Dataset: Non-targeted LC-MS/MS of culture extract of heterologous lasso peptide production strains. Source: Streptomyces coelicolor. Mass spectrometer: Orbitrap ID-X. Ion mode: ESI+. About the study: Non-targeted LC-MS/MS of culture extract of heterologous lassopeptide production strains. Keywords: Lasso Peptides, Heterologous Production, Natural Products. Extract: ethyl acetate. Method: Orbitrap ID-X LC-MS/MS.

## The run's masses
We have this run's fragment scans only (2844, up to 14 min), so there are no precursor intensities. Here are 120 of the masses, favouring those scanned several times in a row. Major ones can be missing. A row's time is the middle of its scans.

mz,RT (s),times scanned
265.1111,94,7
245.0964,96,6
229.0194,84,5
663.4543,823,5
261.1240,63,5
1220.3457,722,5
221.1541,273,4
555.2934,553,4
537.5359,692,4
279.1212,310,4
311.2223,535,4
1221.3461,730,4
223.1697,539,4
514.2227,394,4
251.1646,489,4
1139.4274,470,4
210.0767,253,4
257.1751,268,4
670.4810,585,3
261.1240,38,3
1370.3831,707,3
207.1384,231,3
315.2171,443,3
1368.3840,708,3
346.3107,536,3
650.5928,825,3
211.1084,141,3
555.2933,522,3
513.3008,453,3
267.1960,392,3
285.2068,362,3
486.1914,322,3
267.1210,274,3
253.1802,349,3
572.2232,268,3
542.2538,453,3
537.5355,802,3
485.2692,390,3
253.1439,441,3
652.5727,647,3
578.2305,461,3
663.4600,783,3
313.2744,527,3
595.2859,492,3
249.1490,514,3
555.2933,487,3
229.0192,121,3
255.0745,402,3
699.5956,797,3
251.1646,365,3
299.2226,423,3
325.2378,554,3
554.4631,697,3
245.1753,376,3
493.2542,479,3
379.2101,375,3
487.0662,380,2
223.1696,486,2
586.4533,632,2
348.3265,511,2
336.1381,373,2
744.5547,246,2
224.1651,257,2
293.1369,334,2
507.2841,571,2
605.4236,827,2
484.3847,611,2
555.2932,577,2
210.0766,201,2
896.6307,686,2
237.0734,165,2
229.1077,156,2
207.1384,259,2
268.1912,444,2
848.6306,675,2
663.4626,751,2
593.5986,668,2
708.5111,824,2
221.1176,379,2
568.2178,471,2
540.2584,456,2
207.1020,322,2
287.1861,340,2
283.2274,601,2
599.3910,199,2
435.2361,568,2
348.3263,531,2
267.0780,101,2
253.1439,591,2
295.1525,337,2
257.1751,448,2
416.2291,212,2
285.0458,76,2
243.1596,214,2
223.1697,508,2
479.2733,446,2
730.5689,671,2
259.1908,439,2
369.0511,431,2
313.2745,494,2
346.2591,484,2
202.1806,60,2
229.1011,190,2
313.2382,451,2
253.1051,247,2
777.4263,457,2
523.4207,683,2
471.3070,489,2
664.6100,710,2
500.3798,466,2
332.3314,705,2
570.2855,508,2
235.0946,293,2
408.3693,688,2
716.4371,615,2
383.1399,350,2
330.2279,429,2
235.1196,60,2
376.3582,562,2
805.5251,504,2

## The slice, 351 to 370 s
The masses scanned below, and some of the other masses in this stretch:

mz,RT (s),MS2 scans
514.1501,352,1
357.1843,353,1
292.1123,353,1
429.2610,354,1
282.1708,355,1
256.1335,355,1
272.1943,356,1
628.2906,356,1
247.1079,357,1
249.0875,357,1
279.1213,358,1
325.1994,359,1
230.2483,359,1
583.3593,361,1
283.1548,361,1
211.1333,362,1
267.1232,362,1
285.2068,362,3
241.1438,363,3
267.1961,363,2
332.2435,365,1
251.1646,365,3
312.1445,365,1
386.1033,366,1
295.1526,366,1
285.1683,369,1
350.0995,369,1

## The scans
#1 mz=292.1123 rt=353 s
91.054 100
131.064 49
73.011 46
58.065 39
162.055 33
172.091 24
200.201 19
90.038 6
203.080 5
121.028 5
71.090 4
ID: C14H18N3O2S+ fits the precursor's mass; [M+H]+ of C14H17N3O2S. Structure not assigned.
Peak assignments: 58.065 C3H8N+; 73.011 C3H5S+; 90.038 C3H8NS+; 91.054 C7H7+; 121.028 C7H5O2+; 131.064 C5H11N2S+; 162.055 C9H8NO2+; 172.091 C7H14N3S+

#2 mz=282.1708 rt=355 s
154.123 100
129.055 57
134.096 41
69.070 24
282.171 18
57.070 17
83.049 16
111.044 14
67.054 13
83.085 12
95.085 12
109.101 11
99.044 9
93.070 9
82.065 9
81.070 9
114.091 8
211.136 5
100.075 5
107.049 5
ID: The ion is C15H24NO4+. (p = 0.99).
Peak assignments: 57.070 C4H9+; 67.054 C5H7+; 69.070 C5H9+; 81.070 C6H9+; 83.049 C5H7O+; 83.085 C6H11+; 93.070 C7H9+; 95.085 C7H11+; 99.044 C5H7O2+; 107.049 C7H7O+; 109.101 C8H13+; 111.044 C6H7O2+; 129.055 C6H9O3+; 154.123 C9H16NO+; 282.171 C15H24NO4+ (precursor)

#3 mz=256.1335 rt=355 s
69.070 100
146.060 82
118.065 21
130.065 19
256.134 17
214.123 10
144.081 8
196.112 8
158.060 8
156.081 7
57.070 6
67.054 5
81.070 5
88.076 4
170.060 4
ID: Likely formula C16H17NO2 ([M+H]+, ion C16H18NO2+). (p = 0.83). Class: Indoles and derivatives.
Peak assignments: 57.070 C4H9+; 67.054 C5H7+; 69.070 C5H9+; 81.070 C6H9+; 88.076 C4H10NO+; 118.065 C8H8N+; 130.065 C9H8N+; 144.081 C10H10N+; 146.060 C9H8NO+; 156.081 C11H10N+; 158.060 C10H8NO+ (C6H10O lost); 170.060 C11H8NO+ (C5H10O lost); 196.112 C14H14N+ (C2H4O2 lost); 214.123 C14H16NO+ (C2H2O lost); 256.134 C16H18NO2+ (precursor)
Possible structures for C16H17NO2 [M+H]+ (probability): 3-acetonylidene-7-prenylindolin-2-one, CC(=O)C=C1C(=O)Nc2c(CC=C(C)C)cccc21, p=0.08; 3-[1-(3-methylbut-2-enyl)indol-3-yl]prop-2-enoic acid, CC(C)=CCn1cc(C=CC(=O)O)c2ccccc21, p=0.07; other, p=0.85

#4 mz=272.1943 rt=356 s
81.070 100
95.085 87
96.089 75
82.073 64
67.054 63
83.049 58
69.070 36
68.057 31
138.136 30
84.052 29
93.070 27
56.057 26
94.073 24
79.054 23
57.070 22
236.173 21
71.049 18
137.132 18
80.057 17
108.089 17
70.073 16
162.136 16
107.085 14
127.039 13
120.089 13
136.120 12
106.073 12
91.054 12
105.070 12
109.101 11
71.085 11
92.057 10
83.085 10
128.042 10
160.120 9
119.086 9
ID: Neutral losses: 2 H2O to 236.173. Fragments with one fitting formula: 71.085 C5H11+, 71.049 C4H7O+, 69.070 C5H9+, 67.054 C5H7+, 57.070 C4H9+.

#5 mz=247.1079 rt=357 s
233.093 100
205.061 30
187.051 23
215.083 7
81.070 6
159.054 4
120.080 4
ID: The ion is C13H15N2O3+.

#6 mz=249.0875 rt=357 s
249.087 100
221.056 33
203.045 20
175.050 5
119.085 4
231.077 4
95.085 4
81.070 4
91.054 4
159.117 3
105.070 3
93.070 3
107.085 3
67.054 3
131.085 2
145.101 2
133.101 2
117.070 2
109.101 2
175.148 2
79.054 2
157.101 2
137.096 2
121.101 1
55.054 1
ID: Likely formula C12H12N2O4 ([M+H]+, ion C12H13N2O4+). (p = 0.99).
Peak assignments: 55.054 C4H7+; 67.054 C5H7+; 79.054 C6H7+; 81.070 C6H9+; 91.054 C7H7+; 93.070 C7H9+; 105.070 C8H9+; 107.085 C8H11+; 117.070 C9H9+; 119.085 C9H11+; 121.101 C9H13+; 131.085 C10H11+; 133.101 C10H13+; 137.096 C9H13O+; 145.101 C11H13+; 175.050 C9H7N2O2+ (C3H6O2 lost); 203.045 C10H7N2O3+ (C2H6O lost); 221.056 C10H9N2O4+ (C2H4 lost); 231.077 C12H11N2O3+ (H2O lost); 249.087 C12H13N2O4+ (precursor)
Possible structures for C12H12N2O4 [M+H]+ (probability): CCn1cc(C(=O)O)c(=O)c2cc(O)c(C)nc21, p=0.15; Hydroxynalidixic acid, CCn1cc(C(=O)O)c(=O)c2ccc(CO)nc21, p=0.09; other, p=0.76

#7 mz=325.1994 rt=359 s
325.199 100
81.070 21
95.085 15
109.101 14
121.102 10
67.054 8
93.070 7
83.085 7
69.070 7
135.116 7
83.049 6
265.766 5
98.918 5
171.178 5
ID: Formula candidates: C16H30NaO5+, score 0.18. Fragments with one fitting formula: 135.116 C10H15+, 121.102 C9H13+, 109.101 C8H13+, 95.085 C7H11+, 93.070 C7H9+, 83.085 C6H11+, 83.049 C5H7O+, 81.070 C6H9+, 69.070 C5H9+, 67.054 C5H7+.

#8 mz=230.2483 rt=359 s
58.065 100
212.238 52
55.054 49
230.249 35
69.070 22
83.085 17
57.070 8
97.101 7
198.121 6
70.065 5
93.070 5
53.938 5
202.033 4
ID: Likely formula C14H31NO ([M+H]+, ion C14H32NO+). (p = 0.95).
Peak assignments: 55.054 C4H7+; 57.070 C4H9+; 58.065 C3H8N+; 69.070 C5H9+; 70.065 C4H8N+; 83.085 C6H11+; 97.101 C7H13+; 212.238 C14H30N+ (H2O lost); 230.249 C14H32NO+ (precursor)
Possible structures for C14H31NO [M+H]+ (probability): 1-(dimethylamino)dodecan-2-ol, CCCCCCCCCCC(O)CN(C)C, p=0.10; 12-(dimethylamino)dodecan-2-ol, CC(O)CCCCCCCCCCN(C)C, p=0.04; other, p=0.86

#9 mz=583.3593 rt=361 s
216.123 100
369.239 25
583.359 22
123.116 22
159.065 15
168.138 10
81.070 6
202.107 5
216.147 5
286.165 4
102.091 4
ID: Formula candidates: C30H51N2O9+, score 0.58. Assuming C30H51N2O9+: peaks explained: 369.239 C19H33N2O5+, 286.165 C14H24NO5+, 216.123 C10H18NO4+, 202.107 C9H16NO4+, 168.138 C10H18NO+, 159.065 C7H11O4+, 123.116 C9H15+, 102.091 C5H12NO+, 81.070 C6H9+.

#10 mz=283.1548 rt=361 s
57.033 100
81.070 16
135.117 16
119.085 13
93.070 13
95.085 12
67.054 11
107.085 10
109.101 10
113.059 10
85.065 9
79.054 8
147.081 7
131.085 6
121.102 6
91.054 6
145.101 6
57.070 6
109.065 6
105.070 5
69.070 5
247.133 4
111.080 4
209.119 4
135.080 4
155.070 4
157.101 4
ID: Likely formula C15H22O5 ([M+H]+, ion C15H23O5+). (p = 0.78).
Peak assignments: 57.033 C3H5O+; 57.070 C4H9+; 67.054 C5H7+; 69.070 C5H9+; 79.054 C6H7+; 81.070 C6H9+; 85.065 C5H9O+; 91.054 C7H7+; 93.070 C7H9+; 95.085 C7H11+; 105.070 C8H9+; 107.085 C8H11+; 109.065 C7H9O+; 109.101 C8H13+; 111.080 C7H11O+; 113.059 C6H9O2+; 119.085 C9H11+; 121.102 C9H13+; 131.085 C10H11+; 135.080 C9H11O+; 135.117 C10H15+; 145.101 C11H13+; 147.081 C10H11O+; 155.070 C8H11O3+; 157.101 C12H13+; 247.133 C15H19O3+ (2 H2O lost)
Possible structures for C15H22O5 [M+H]+ (probability): artemisinin, CC1CCC2C(C)C(=O)OC3OC4(C)CCC1C32OO4, p=0.16; CC1CCC2C(C)C(=O)OC23C2OOC(C)(CCC13)O2, p=0.03; other, p=0.81

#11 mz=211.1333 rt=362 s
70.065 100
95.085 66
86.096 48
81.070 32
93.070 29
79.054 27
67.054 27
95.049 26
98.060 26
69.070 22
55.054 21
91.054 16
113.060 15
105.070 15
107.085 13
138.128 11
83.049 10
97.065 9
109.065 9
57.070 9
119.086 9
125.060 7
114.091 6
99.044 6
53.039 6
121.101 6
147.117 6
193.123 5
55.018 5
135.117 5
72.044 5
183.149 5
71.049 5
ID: Fragments with one fitting formula: 147.117 C11H15+, 138.128 C9H16N+, 135.117 C10H15+, 125.060 C7H9O2+, 121.101 C9H13+, 119.086 C9H11+, 113.060 C6H9O2+, 109.065 C7H9O+, 107.085 C8H11+, 105.070 C8H9+, 99.044 C5H7O2+, 97.065 C6H9O+, 95.085 C7H11+, 95.049 C6H7O+, 93.070 C7H9+, 91.054 C7H7+, 86.096 C5H12N+, 83.049 C5H7O+, 81.070 C6H9+, 79.054 C6H7+, 69.070 C5H9+, 67.054 C5H7+, 57.070 C4H9+, 55.054 C4H7+, 55.018 C3H3O+, 53.039 C4H5+. Commonly read as 91.054 (benzyl or tropylium), 86.096 (leucine or isoleucine immonium), though other structures fit.

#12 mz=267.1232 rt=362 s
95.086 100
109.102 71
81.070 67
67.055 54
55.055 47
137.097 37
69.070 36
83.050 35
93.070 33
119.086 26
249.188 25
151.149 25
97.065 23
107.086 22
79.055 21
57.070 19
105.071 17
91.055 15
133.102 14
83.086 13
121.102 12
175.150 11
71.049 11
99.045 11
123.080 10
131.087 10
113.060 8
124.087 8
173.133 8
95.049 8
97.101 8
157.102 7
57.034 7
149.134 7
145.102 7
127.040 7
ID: Likely formula C14H18O5 ([M+H]+, ion C14H19O5+). (p = 0.83).
Peak assignments: 55.055 C4H7+; 57.034 C3H5O+; 57.070 C4H9+; 67.055 C5H7+; 69.070 C5H9+; 71.049 C4H7O+; 79.055 C6H7+; 81.070 C6H9+; 83.050 C5H7O+; 83.086 C6H11+; 91.055 C7H7+; 93.070 C7H9+; 95.049 C6H7O+; 95.086 C7H11+; 97.065 C6H9O+; 97.101 C7H13+; 99.045 C5H7O2+; 105.071 C8H9+; 107.086 C8H11+; 109.102 C8H13+; 113.060 C6H9O2+; 119.086 C9H11+; 123.080 C8H11O+; 127.040 C6H7O3+; 145.102 C11H13+; 157.102 C12H13+

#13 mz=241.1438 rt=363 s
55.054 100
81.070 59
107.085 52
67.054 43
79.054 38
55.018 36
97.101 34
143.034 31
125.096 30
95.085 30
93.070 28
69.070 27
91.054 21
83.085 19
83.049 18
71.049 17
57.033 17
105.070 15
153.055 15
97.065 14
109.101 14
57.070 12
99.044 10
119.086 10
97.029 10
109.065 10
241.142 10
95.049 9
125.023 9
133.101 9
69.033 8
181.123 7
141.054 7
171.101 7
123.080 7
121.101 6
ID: Likely formula C13H20O4 ([M+H]+, ion C13H21O4+). (p = 0.87).
Peak assignments: 55.018 C3H3O+; 55.054 C4H7+; 57.033 C3H5O+; 57.070 C4H9+; 67.054 C5H7+; 69.033 C4H5O+; 69.070 C5H9+; 71.049 C4H7O+; 79.054 C6H7+; 81.070 C6H9+; 83.049 C5H7O+; 83.085 C6H11+; 91.054 C7H7+; 93.070 C7H9+; 95.049 C6H7O+; 95.085 C7H11+; 97.029 C5H5O2+; 97.065 C6H9O+; 97.101 C7H13+; 99.044 C5H7O2+; 105.070 C8H9+; 107.085 C8H11+; 109.065 C7H9O+; 109.101 C8H13+; 119.086 C9H11+; 121.101 C9H13+; 123.080 C8H11O+; 125.023 C6H5O3+; 125.096 C8H13O+; 133.101 C10H13+; 141.054 C7H9O3+; 143.034 C6H7O4+ (C7H14 lost); 153.055 C8H9O3+ (C5H12O lost); 171.101 C9H15O3+ (C4H6O lost); 181.123 C11H17O2+ (C2H4O2 lost); 241.142 C13H21O4+ (precursor)

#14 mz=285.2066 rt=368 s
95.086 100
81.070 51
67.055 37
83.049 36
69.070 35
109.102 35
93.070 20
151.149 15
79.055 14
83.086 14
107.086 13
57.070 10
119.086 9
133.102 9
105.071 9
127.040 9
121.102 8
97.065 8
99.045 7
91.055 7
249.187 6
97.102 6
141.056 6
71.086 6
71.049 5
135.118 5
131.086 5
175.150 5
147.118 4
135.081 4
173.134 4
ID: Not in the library, but it fragments like FA 20:3;O2 offset by -54.0470 = -C4H6. Likely C16H28O4, observed as [M+H]+. Treat the relationship as a lead only.
Peak assignments: 57.070 C4H9+; 67.055 C5H7+; 69.070 C5H9+; 71.086 C5H11+; 79.055 C6H7+; 81.070 C6H9+; 83.086 C6H11+; 91.055 C7H7+; 93.070 C7H9+; 95.086 C7H11+; 97.065 C6H9O+; 97.102 C7H13+; 99.045 C5H7O2+; 105.071 C8H9+; 107.086 C8H11+; 109.102 C8H13+; 119.086 C9H11+; 121.102 C9H13+; 131.086 C10H11+; 133.102 C10H13+; 135.081 C9H11O+; 147.118 C11H15+

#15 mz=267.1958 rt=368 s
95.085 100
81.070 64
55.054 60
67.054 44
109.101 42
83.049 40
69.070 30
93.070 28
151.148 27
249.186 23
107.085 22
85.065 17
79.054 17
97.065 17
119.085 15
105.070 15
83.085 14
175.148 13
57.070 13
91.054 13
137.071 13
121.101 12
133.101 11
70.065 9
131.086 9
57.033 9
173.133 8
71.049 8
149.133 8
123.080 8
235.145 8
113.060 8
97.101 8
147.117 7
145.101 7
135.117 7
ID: Appears at about the same time as scan 14, and the two masses fit one molecule, C16H28O4, as [M+H]+ there and [M+H-H2O]+ here. So this ion is probably C16H27O3+.
Peak assignments: 55.054 C4H7+; 57.033 C3H5O+; 57.070 C4H9+; 67.054 C5H7+; 69.070 C5H9+; 71.049 C4H7O+; 79.054 C6H7+; 81.070 C6H9+; 83.049 C5H7O+; 83.085 C6H11+; 85.065 C5H9O+; 91.054 C7H7+; 93.070 C7H9+; 95.085 C7H11+; 97.065 C6H9O+; 97.101 C7H13+; 105.070 C8H9+; 107.085 C8H11+; 109.101 C8H13+; 113.060 C6H9O2+; 119.085 C9H11+; 121.101 C9H13+; 123.080 C8H11O+; 131.086 C10H11+; 133.101 C10H13+; 135.117 C10H15+; 145.101 C11H13+; 147.117 C11H15+; 149.133 C11H17+; 151.148 C11H19+; 173.133 C13H17+; 175.148 C13H19+ (C3H8O3 lost); 249.186 C16H25O2+ (H2O lost)

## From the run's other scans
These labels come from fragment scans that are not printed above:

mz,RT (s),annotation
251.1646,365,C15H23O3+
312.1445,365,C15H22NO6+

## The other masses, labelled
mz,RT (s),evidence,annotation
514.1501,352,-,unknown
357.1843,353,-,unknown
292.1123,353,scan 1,probably C14H17N3O2S [M+H]+
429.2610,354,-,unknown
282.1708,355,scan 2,C15H24NO4+
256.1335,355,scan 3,probably C16H17NO2 [M+H]+
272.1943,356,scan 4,unknown
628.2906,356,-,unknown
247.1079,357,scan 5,probably C13H15N2O3+
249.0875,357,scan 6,probably C12H12N2O4 [M+H]+
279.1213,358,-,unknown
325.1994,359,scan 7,unknown
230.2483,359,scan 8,probably C14H31NO [M+H]+
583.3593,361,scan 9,unknown
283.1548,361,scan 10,probably C15H22O5 [M+H]+
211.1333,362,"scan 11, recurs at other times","unknown (perhaps background, or a peak's tail)"
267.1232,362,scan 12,probably C14H18O5 [M+H]+
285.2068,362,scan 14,probably C16H28O4 [M+H]+
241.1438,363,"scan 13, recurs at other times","probably C13H20O4 [M+H]+ (perhaps background, or a peak's tail)"
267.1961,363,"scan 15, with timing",probably [M+H-H2O]+ of the molecule that gives 285.2068 (C16H28O4)
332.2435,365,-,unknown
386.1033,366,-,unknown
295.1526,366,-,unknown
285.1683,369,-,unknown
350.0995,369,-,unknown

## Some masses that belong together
- At 362 s, 2 masses probably come from one molecule, C16H28O4: 285.2068 [M+H]+ and 267.1961 [M+H-H2O]+.